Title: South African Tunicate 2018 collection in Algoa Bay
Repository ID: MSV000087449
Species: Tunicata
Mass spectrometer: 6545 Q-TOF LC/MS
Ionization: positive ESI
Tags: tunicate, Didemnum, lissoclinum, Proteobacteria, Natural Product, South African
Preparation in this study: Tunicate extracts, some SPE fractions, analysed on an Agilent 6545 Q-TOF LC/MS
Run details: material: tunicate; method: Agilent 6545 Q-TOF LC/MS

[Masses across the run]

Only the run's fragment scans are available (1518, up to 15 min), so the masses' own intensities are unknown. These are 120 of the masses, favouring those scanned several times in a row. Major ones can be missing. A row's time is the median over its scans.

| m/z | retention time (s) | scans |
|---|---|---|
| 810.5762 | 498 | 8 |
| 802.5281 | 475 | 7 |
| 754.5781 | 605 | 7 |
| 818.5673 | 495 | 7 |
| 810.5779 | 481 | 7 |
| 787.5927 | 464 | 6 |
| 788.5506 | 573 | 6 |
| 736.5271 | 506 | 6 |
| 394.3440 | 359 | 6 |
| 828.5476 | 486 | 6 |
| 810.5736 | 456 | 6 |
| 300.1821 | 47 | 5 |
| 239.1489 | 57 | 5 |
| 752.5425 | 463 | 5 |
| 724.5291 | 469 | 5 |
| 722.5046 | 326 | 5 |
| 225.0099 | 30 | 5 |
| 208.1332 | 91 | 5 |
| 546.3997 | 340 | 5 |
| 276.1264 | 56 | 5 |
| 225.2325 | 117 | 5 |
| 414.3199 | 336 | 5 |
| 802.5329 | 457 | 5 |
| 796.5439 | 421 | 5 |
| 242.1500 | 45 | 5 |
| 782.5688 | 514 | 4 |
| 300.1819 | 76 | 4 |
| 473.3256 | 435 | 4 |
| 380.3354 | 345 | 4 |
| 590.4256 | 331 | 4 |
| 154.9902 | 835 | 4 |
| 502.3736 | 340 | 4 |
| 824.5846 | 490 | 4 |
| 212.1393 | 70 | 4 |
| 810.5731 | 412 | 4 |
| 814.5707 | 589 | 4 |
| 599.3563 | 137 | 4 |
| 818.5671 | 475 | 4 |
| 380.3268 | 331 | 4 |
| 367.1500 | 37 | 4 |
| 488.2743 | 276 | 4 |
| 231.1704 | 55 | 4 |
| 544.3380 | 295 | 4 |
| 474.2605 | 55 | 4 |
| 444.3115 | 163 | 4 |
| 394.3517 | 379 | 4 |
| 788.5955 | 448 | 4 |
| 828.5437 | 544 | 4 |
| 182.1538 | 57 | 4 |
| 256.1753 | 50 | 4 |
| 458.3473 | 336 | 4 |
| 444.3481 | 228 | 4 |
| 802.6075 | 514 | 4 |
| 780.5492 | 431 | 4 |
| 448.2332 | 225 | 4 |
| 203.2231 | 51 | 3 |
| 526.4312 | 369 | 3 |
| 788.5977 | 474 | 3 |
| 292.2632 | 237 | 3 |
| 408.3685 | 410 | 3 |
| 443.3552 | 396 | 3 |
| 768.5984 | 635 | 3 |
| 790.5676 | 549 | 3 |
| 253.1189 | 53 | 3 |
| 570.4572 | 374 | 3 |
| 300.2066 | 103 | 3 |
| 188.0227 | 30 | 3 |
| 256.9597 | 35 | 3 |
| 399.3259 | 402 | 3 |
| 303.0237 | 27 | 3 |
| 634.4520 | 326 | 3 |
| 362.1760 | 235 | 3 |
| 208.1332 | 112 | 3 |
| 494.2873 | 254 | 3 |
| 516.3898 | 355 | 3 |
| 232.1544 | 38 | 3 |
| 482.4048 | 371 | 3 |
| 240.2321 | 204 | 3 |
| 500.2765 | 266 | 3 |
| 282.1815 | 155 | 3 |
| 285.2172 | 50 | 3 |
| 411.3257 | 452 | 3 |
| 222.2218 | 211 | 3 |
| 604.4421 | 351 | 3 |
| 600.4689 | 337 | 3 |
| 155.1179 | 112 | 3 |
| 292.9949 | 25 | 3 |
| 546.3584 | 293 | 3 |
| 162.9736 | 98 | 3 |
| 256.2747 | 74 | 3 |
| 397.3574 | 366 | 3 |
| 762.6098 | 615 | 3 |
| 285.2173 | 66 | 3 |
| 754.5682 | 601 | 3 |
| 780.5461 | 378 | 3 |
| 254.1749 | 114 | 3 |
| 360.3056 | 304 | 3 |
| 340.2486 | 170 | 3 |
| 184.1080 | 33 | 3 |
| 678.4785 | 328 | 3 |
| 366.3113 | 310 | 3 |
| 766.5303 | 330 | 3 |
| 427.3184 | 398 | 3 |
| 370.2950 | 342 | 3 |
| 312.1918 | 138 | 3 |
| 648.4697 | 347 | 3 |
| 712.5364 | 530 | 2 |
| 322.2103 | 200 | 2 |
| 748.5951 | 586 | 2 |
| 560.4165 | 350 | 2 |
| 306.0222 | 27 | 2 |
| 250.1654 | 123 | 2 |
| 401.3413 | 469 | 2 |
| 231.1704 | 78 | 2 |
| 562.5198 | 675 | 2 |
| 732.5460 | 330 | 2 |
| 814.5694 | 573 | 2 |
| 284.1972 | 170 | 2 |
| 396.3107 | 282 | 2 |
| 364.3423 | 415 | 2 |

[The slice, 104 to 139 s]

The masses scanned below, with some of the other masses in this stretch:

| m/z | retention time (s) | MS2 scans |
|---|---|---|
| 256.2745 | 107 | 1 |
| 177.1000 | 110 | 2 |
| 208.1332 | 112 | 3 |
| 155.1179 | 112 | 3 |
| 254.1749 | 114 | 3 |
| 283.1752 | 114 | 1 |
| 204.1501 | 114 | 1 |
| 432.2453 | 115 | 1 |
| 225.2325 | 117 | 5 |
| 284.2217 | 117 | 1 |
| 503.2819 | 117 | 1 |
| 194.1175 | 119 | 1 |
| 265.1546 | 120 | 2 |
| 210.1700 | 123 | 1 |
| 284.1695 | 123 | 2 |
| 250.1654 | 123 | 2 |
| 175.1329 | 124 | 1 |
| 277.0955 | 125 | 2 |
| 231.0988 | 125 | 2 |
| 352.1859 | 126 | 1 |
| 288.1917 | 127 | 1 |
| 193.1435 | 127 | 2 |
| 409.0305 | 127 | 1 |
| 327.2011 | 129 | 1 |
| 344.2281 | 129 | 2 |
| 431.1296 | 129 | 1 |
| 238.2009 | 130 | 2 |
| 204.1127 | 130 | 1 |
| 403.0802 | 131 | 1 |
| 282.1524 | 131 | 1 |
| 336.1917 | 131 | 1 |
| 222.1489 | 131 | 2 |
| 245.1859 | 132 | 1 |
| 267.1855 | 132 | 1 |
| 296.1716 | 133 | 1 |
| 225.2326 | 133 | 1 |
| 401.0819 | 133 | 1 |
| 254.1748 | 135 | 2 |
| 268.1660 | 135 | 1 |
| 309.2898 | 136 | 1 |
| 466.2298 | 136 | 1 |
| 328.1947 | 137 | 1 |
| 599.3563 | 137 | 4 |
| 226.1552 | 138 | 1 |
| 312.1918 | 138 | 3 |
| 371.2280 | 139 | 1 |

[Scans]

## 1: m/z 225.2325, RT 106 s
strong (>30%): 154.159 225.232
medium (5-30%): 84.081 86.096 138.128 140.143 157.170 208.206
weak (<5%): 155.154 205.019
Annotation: Ion C14H29N2+, likely [M+H]+ of C14H28N2; structure open.
Peak formulas, by exact mass: 84.081: C5H10N+; 86.096: C5H12N+; 138.128: C9H16N+; 140.143: C9H18N+; 154.159: C10H20N+; 157.170: C9H21N2+; 208.206: C14H26N+; 225.232: C14H29N2+ (precursor)

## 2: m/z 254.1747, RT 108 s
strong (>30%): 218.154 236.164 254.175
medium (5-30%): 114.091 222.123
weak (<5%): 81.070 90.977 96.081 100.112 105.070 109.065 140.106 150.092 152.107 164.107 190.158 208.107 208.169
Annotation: Ion C14H24NO3+, likely [M+H]+ of C14H23NO3; structure open.
Peak formulas, by exact mass: 81.070: C6H9+; 96.081: C6H10N+; 100.112: C6H14N+; 105.070: C8H9+; 109.065: C7H9O+; 114.091: C6H12NO+; 140.106: C8H14NO+; 150.092: C9H12NO+; 152.107: C9H14NO+; 164.107: C10H14NO+; 190.158: C13H20N+; 208.169: C13H22NO+; 218.154: C14H20NO+; 236.164: C14H22NO2+; 254.175: C14H24NO3+ (precursor)

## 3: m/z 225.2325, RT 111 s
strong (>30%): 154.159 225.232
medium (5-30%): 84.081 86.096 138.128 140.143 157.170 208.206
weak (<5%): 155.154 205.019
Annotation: Ion C14H29N2+, likely [M+H]+ of C14H28N2; structure open.
Peak formulas, by exact mass: 84.081: C5H10N+; 86.096: C5H12N+; 138.128: C9H16N+; 140.143: C9H18N+; 154.159: C10H20N+; 157.170: C9H21N2+; 208.206: C14H26N+; 225.232: C14H29N2+ (precursor)

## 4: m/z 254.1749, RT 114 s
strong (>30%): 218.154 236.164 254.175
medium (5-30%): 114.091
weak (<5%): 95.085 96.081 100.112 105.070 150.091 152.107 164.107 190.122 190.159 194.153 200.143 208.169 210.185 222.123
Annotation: Ion C14H24NO3+, likely [M+H]+ of C14H23NO3; structure open.
Peak formulas, by exact mass: 96.081: C6H10N+; 100.112: C6H14N+; 105.070: C8H9+; 114.091: C6H12NO+; 152.107: C9H14NO+; 190.122: C12H16NO+; 194.153: C12H20NO+; 208.169: C13H22NO+; 218.154: C14H20NO+; 236.164: C14H22NO2+; 254.175: C14H24NO3+ (precursor)

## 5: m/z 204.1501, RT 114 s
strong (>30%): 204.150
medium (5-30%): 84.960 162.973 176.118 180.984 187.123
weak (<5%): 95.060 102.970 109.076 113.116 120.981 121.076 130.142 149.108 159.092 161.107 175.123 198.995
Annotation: Losses from the precursor: NH3 to 187.123, C2H4 to 176.118. Fragments with one fitting formula: 161.107 C10H13N2+, 149.108 C9H13N2+, 121.076 C7H9N2+, 109.076 C6H9N2+, 95.060 C5H7N2+. No confident formula. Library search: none.

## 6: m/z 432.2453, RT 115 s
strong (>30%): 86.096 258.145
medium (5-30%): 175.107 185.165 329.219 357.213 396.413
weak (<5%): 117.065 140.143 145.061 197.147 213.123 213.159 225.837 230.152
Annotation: Fragments with one fitting formula: 86.096 C5H12N+. No confident formula. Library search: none.

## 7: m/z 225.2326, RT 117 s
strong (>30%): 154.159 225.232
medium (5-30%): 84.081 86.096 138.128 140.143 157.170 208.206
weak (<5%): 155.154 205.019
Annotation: Ion C14H29N2+, likely [M+H]+ of C14H28N2; structure open.
Peak formulas, by exact mass: 84.081: C5H10N+; 86.096: C5H12N+; 138.128: C9H16N+; 140.143: C9H18N+; 154.159: C10H20N+; 157.170: C9H21N2+; 208.206: C14H26N+; 225.232: C14H29N2+ (precursor)

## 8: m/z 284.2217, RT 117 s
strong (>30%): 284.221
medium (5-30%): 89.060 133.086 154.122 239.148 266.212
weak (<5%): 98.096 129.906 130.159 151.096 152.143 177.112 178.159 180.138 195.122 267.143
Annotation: Best ion formula, uncertain: C16H30NO3+.
Possible structures for C16H29NO3 [M+H]+ (probability): 2-[1-[(heptanoylamino)methyl]cyclohexyl]acetic acid, CCCCCCC(=O)NCC1(CC(=O)O)CCCCC1, p=0.10; not listed, p=0.90
Peak formulas, by exact mass: 98.096: C6H12N+; 130.159: C8H20N+; 152.143: C10H18N+; 154.122: C9H16NO+; 178.159: C12H20N+; 180.138: C11H18NO+; 266.212: C16H28NO2+; 284.221: C16H30NO3+ (precursor)

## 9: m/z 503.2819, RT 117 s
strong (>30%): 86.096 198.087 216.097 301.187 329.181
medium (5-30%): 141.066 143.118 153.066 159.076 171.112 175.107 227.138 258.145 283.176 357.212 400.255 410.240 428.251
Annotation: Best ion formula, uncertain: C21H39N6O8+.
Peak formulas, by exact mass: 86.096: C5H12N+; 141.066: C6H9N2O2+; 143.118: C7H15N2O+; 153.066: C7H9N2O2+; 159.076: C6H11N2O3+; 171.112: C8H15N2O2+; 175.107: C7H15N2O3+; 198.087: C8H12N3O3+; 216.097: C8H14N3O4+; 227.138: C11H19N2O3+; 258.145: C11H20N3O4+; 283.176: C13H23N4O3+; 301.187: C13H25N4O4+; 329.181: C14H25N4O5+; 357.212: C16H29N4O5+; 400.255: C18H34N5O5+; 410.240: C19H32N5O5+; 428.251: C19H34N5O6+

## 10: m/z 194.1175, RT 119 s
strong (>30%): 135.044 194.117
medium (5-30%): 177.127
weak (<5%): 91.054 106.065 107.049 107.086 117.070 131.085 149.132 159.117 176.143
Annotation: The ion is C11H16NO2+.
Peak formulas, by exact mass: 91.054: C7H7+; 107.049: C7H7O+; 135.044: C8H7O2+; 194.117: C11H16NO2+ (precursor)

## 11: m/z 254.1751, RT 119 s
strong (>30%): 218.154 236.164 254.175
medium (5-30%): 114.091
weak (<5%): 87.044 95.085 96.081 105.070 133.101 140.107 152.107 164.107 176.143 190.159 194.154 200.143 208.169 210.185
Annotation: Ion C14H24NO3+, likely [M+H]+ of C14H23NO3; structure open.
Peak formulas, by exact mass: 87.044: C4H7O2+; 96.081: C6H10N+; 105.070: C8H9+; 114.091: C6H12NO+; 140.107: C8H14NO+; 152.107: C9H14NO+; 164.107: C10H14NO+; 190.159: C13H20N+; 194.154: C12H20NO+; 208.169: C13H22NO+; 218.154: C14H20NO+; 236.164: C14H22NO2+; 254.175: C14H24NO3+ (precursor)

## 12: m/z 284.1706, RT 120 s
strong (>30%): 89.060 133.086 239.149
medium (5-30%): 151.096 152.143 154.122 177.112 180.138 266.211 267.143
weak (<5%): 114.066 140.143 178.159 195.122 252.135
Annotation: The ion is C11H26NO7+.
Peak formulas, by exact mass: 89.060: C4H9O2+; 133.086: C6H13O3+; 151.096: C6H15O4+; 152.143: C10H18N+; 154.122: C9H16NO+; 177.112: C8H17O4+; 195.122: C8H19O5+; 239.149: C10H23O6+; 267.143: C11H23O7+

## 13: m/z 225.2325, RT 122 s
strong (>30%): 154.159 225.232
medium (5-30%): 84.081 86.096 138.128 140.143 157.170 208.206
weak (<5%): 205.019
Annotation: Ion C14H29N2+, likely [M+H]+ of C14H28N2; structure open.
Peak formulas, by exact mass: 84.081: C5H10N+; 86.096: C5H12N+; 138.128: C9H16N+; 140.143: C9H18N+; 154.159: C10H20N+; 157.170: C9H21N2+; 208.206: C14H26N+; 225.232: C14H29N2+ (precursor)

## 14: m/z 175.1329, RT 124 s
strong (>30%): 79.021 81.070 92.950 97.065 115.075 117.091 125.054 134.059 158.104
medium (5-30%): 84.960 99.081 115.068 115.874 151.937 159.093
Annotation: Ion C9H19O3+, likely [M+H]+ of C9H18O3; structure open.

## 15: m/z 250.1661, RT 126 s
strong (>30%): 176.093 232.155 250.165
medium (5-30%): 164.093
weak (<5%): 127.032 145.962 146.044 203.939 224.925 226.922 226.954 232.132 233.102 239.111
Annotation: Losses from the precursor: H2O to 232.155. Candidate ion formulas, none certain: C12H20N5O+, score 0.90. If right, neutral C12H19N5O, [M+H]+. If C12H20N5O+: fragment formulas: 232.155 C12H18N5+, 176.093 C8H10N5+, 164.093 C7H10N5+. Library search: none.

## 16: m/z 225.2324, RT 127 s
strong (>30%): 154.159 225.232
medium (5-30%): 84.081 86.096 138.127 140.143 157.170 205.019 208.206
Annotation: Ion C14H29N2+, likely [M+H]+ of C14H28N2; structure open.
Peak formulas, by exact mass: 84.081: C5H10N+; 86.096: C5H12N+; 138.127: C9H16N+; 140.143: C9H18N+; 154.159: C10H20N+; 157.170: C9H21N2+; 208.206: C14H26N+; 225.232: C14H29N2+ (precursor)

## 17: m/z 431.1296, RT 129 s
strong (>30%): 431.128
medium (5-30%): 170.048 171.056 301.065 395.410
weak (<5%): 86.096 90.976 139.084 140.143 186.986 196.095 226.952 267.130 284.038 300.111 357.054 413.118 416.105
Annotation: Fragments with one fitting formula: 140.143 C9H18N+, 86.096 C5H12N+. No confident formula. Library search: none.

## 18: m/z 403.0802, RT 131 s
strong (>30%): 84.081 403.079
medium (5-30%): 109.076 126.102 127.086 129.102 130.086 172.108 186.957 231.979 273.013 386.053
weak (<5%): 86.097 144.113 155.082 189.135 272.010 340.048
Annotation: Losses from the precursor: NH3 to 386.053. Fragments with one fitting formula: 172.108 C7H14N3O2+, 155.082 C7H11N2O2+, 144.113 C6H14N3O+, 130.086 C6H12NO2+, 129.102 C6H13N2O+, 127.086 C6H11N2O+, 126.102 C6H12N3+, 109.076 C6H9N2+, 86.097 C5H12N+, 84.081 C5H10N+. No confident formula. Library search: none.

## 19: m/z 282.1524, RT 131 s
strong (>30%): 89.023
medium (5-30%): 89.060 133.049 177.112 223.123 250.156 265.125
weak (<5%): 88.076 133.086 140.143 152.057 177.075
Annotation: Losses from the precursor: NH3 to 265.125. Fragments with one fitting formula: 89.060 C4H9O2+. No confident formula. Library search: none.

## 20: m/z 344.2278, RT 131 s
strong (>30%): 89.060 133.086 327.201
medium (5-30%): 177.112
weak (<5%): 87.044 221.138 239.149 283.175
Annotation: Best structure, with high confidence: heptaethylene glycol, OCCOCCOCCOCCOCCOCCOCCO (C14H30O8, [M+NH4]+). Likely class: Organooxygen compounds.
Possible structures for C14H30O8 [M+NH4]+ (probability): heptaethylene glycol, OCCOCCOCCOCCOCCOCCOCCO, p=0.96; not listed, p=0.04
Peak formulas, by exact mass: 89.060: C4H9O2+ (piece *CCOCCO); 133.086: C6H13O3+ (piece *CCOCCOCCO); 177.112: C8H17O4+ (piece *CCOCCOCCOCCO); 327.201: C14H31O8+

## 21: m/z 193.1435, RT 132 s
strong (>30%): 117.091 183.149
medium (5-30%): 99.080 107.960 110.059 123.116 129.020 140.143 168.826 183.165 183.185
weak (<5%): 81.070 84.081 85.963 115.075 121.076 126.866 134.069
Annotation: Best ion formula, uncertain: C9H21O4+.
Peak formulas, by exact mass: 81.070: C6H9+; 99.080: C6H11O+; 117.091: C6H13O2+

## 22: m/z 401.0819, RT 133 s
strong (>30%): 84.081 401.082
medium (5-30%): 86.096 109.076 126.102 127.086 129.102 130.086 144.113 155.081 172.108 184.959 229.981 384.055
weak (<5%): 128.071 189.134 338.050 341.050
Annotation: Best ion formula, uncertain: C15H22BrN4O4+.
Peak formulas, by exact mass: 84.081: C5H10N+; 86.096: C5H12N+; 109.076: C6H9N2+; 126.102: C6H12N3+; 127.086: C6H11N2O+; 128.071: C6H10NO2+; 129.102: C6H13N2O+; 130.086: C6H12NO2+; 144.113: C6H14N3O+; 155.081: C7H11N2O2+; 172.108: C7H14N3O2+; 184.959: C7H6BrO+; 189.134: C7H17N4O2+; 229.981: C8H9BrNO2+; 338.050: C14H17BrN3O2+; 341.050: C14H18BrN2O3+; 384.055: C15H19BrN3O4+; 401.082: C15H22BrN4O4+ (precursor)

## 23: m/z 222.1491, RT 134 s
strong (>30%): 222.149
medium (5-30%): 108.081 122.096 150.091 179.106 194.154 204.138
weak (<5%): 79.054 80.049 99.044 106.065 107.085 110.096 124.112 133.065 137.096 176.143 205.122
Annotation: The ion is C13H20NO2+.
Peak formulas, by exact mass: 79.054: C6H7+; 80.049: C5H6N+; 99.044: C5H7O2+; 106.065: C7H8N+; 107.085: C8H11+; 108.081: C7H10N+; 110.096: C7H12N+; 122.096: C8H12N+; 124.112: C8H14N+; 133.065: C9H9O+; 137.096: C9H13O+; 150.091: C9H12NO+; 176.143: C12H18N+; 179.106: C11H15O2+; 194.154: C12H20NO+; 204.138: C13H18NO+; 205.122: C13H17O2+; 222.149: C13H20NO2+ (precursor)

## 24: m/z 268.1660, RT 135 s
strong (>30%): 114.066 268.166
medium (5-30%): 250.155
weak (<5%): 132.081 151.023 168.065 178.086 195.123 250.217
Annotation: Best ion formula, uncertain: C13H22N3O3+.
Peak formulas, by exact mass: 114.066: C4H8N3O+; 132.081: C9H10N+; 250.155: C13H20N3O2+; 268.166: C13H22N3O3+ (precursor)

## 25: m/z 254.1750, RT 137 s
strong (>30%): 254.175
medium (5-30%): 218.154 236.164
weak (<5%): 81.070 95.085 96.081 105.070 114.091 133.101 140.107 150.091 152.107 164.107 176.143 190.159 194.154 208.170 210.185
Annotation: Ion C14H24NO3+, likely [M+H]+ of C14H23NO3; structure open.
Peak formulas, by exact mass: 81.070: C6H9+; 95.085: C7H11+; 96.081: C6H10N+; 105.070: C8H9+; 114.091: C6H12NO+; 140.107: C8H14NO+; 152.107: C9H14NO+; 164.107: C10H14NO+; 176.143: C12H18N+; 190.159: C13H20N+; 194.154: C12H20NO+; 208.170: C13H22NO+; 210.185: C13H24NO+; 218.154: C14H20NO+; 236.164: C14H22NO2+; 254.175: C14H24NO3+ (precursor)

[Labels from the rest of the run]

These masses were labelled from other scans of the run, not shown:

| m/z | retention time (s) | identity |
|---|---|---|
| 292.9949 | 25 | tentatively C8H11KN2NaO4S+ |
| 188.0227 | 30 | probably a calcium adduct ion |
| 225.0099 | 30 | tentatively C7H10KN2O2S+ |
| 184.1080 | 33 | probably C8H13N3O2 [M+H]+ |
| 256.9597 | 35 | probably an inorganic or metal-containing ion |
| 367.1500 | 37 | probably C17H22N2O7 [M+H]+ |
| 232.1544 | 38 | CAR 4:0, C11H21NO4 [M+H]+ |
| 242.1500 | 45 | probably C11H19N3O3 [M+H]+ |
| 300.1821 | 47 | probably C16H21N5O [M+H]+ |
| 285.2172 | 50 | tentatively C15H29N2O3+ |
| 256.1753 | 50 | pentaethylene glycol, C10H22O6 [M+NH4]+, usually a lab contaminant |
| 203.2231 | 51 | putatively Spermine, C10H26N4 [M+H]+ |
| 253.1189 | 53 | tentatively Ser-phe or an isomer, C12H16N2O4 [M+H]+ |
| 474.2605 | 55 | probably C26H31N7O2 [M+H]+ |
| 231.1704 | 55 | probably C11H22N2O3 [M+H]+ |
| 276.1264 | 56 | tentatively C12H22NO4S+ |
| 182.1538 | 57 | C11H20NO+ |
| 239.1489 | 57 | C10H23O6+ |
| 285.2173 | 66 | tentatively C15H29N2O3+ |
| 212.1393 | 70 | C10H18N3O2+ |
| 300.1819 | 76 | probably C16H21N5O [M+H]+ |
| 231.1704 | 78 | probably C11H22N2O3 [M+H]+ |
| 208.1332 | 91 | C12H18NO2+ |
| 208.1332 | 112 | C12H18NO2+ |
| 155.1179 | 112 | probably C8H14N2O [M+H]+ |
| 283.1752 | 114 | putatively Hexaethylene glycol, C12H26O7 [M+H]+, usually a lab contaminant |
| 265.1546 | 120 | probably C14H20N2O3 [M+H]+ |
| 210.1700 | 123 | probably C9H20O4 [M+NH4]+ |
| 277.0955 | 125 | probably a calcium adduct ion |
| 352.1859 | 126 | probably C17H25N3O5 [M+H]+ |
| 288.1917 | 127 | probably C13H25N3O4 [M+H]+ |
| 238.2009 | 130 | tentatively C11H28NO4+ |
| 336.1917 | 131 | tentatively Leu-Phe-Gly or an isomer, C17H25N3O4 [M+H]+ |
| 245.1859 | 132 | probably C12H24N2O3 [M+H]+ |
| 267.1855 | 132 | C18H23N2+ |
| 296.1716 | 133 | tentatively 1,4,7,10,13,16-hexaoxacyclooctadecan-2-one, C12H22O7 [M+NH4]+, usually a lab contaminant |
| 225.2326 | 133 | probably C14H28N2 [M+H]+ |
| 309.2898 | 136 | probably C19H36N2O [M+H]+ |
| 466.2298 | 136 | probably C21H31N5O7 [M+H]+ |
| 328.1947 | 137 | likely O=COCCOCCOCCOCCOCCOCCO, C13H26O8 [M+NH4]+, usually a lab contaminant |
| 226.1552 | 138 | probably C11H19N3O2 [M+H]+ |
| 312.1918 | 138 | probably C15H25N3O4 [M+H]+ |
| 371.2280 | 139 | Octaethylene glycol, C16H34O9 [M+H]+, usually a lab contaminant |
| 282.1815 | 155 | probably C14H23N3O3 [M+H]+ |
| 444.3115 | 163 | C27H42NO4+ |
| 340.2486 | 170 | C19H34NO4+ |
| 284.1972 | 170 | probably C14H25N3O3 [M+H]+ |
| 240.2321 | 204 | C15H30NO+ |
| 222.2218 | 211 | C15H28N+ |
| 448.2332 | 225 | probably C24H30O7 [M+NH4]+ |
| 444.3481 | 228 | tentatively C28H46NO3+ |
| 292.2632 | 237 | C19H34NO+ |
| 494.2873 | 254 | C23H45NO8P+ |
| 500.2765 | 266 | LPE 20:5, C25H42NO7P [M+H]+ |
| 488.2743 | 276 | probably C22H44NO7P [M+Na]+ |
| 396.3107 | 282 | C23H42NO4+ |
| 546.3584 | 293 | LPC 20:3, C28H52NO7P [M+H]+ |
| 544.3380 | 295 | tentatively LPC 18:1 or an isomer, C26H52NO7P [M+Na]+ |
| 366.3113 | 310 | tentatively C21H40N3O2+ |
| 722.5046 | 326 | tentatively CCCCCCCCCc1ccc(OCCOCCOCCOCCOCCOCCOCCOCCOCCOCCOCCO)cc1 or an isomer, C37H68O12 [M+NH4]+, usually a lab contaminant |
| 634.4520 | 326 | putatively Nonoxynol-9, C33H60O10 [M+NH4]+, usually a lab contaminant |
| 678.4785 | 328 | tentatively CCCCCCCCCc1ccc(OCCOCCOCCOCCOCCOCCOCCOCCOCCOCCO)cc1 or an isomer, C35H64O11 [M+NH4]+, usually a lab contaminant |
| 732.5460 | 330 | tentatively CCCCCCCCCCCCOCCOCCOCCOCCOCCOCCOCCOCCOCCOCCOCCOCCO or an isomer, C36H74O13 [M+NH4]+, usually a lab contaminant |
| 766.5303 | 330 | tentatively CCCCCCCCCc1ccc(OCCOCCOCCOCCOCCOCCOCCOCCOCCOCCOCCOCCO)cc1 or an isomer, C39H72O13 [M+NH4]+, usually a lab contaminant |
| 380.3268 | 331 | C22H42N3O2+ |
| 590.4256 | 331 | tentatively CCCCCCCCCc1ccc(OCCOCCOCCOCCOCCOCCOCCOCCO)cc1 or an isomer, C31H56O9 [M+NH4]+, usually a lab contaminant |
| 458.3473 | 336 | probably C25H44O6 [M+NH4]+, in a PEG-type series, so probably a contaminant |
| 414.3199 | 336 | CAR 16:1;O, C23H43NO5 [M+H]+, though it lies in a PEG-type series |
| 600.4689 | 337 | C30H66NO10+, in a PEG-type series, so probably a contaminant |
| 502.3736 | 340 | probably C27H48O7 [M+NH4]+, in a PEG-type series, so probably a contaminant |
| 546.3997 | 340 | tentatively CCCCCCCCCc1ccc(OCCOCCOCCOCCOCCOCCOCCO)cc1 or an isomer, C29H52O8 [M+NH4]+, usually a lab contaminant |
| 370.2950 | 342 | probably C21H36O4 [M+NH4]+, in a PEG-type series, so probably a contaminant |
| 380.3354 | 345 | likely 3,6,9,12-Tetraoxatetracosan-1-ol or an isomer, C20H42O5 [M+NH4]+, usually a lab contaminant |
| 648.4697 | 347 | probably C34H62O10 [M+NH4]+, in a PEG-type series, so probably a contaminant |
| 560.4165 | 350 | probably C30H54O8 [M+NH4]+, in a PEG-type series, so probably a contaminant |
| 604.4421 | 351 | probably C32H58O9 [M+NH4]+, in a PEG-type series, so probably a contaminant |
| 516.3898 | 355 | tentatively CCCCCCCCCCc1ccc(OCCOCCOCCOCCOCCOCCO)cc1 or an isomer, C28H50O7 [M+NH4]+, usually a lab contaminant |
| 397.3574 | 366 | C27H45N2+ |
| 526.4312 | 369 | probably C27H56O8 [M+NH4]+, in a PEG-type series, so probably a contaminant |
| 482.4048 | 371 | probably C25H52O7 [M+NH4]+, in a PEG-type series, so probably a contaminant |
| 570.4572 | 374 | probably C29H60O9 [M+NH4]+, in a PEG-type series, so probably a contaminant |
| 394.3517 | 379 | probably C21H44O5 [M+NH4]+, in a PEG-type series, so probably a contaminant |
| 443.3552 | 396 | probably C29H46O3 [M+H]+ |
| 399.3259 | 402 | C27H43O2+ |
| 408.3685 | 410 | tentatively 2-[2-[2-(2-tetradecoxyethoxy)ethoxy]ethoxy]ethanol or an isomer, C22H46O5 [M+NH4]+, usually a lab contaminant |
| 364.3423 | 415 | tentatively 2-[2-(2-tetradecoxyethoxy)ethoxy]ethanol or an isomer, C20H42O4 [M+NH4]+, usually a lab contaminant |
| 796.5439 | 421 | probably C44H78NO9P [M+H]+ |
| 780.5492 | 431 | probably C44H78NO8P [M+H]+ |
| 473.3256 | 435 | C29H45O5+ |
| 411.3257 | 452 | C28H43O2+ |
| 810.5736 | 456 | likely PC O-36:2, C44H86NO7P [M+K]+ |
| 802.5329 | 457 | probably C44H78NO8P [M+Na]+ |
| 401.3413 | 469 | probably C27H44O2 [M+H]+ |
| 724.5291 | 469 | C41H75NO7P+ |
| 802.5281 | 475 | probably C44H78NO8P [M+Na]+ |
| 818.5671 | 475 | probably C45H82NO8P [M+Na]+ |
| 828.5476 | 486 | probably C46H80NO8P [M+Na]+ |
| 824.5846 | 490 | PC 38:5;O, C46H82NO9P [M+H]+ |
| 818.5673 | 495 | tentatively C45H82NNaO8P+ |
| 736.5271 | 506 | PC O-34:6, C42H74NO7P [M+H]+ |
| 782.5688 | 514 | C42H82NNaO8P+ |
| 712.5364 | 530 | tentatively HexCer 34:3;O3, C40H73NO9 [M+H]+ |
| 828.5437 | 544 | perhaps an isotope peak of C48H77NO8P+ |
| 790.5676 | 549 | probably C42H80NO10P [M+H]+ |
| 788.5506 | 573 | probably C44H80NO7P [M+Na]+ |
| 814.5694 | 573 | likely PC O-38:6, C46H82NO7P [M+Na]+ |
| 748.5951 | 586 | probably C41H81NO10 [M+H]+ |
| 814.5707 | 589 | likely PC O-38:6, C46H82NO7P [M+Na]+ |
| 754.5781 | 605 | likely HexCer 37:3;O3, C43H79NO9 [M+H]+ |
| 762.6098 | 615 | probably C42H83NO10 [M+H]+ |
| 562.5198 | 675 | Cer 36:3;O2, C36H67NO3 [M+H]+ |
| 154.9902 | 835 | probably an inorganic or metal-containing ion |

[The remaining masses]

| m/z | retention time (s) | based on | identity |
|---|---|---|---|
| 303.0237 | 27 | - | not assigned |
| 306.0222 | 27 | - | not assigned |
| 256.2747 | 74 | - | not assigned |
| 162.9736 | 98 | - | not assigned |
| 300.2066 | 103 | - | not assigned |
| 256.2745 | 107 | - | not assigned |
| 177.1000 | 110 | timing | probably [M+Na]+ of the molecule that gives 155.1179 (C8H14N2O) |
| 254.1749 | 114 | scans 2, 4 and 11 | probably C14H23NO3 [M+H]+ |
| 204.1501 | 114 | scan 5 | not assigned |
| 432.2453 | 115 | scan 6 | not assigned |
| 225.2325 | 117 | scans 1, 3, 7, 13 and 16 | probably C14H28N2 [M+H]+ |
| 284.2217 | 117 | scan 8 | tentatively C16H30NO3+ |
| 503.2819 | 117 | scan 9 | tentatively C21H39N6O8+ |
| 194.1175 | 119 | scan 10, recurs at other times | C11H16NO2+ (perhaps background, or a peak's tail) |
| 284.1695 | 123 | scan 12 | C11H26NO7+ |
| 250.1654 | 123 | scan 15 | not assigned |
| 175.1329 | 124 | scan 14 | probably C9H18O3 [M+H]+ |
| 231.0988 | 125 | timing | probably [M+K]+ of the molecule that gives 210.1700 (C9H20O4) |
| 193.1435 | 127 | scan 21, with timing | probably [M+H]+ of the molecule that gives 210.1700 (C9H20O4) |
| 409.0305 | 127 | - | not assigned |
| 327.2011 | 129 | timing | probably [M+H]+ of the molecule that gives 344.2281 (heptaethylene glycol), usually a lab contaminant |
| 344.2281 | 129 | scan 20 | heptaethylene glycol, C14H30O8 [M+NH4]+, usually a lab contaminant |
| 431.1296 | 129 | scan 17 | not assigned |
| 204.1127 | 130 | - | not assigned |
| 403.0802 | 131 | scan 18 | not assigned |
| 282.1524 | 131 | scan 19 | not assigned |
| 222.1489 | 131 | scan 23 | C13H20NO2+ |
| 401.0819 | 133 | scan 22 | tentatively C15H22BrN4O4+ |
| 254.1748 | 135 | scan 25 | probably C14H23NO3 [M+H]+ |
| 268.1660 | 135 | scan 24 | tentatively C13H22N3O3+ |
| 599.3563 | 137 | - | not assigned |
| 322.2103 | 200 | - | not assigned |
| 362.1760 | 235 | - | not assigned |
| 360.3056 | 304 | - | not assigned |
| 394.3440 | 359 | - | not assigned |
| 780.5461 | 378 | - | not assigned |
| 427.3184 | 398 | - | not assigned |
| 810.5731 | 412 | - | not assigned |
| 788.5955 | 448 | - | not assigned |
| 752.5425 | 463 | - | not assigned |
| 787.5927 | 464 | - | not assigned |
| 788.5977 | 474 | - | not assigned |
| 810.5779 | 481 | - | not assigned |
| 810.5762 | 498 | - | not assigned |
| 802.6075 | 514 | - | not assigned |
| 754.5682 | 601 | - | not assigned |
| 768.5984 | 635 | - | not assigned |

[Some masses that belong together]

- At 112 s, 2 masses probably come from one molecule, C8H14N2O: 155.1179 [M+H]+ and 177.1000 [M+Na]+.
- At 123 s, 3 masses probably come from one molecule, C9H20O4: 210.1700 [M+NH4]+, 193.1435 [M+H]+ and 231.0988 [M+K]+.
- At 129 s, 2 masses probably come from one molecule, heptaethylene glycol (C14H30O8), usually a lab contaminant: 344.2281 [M+NH4]+ and 327.2011 [M+H]+.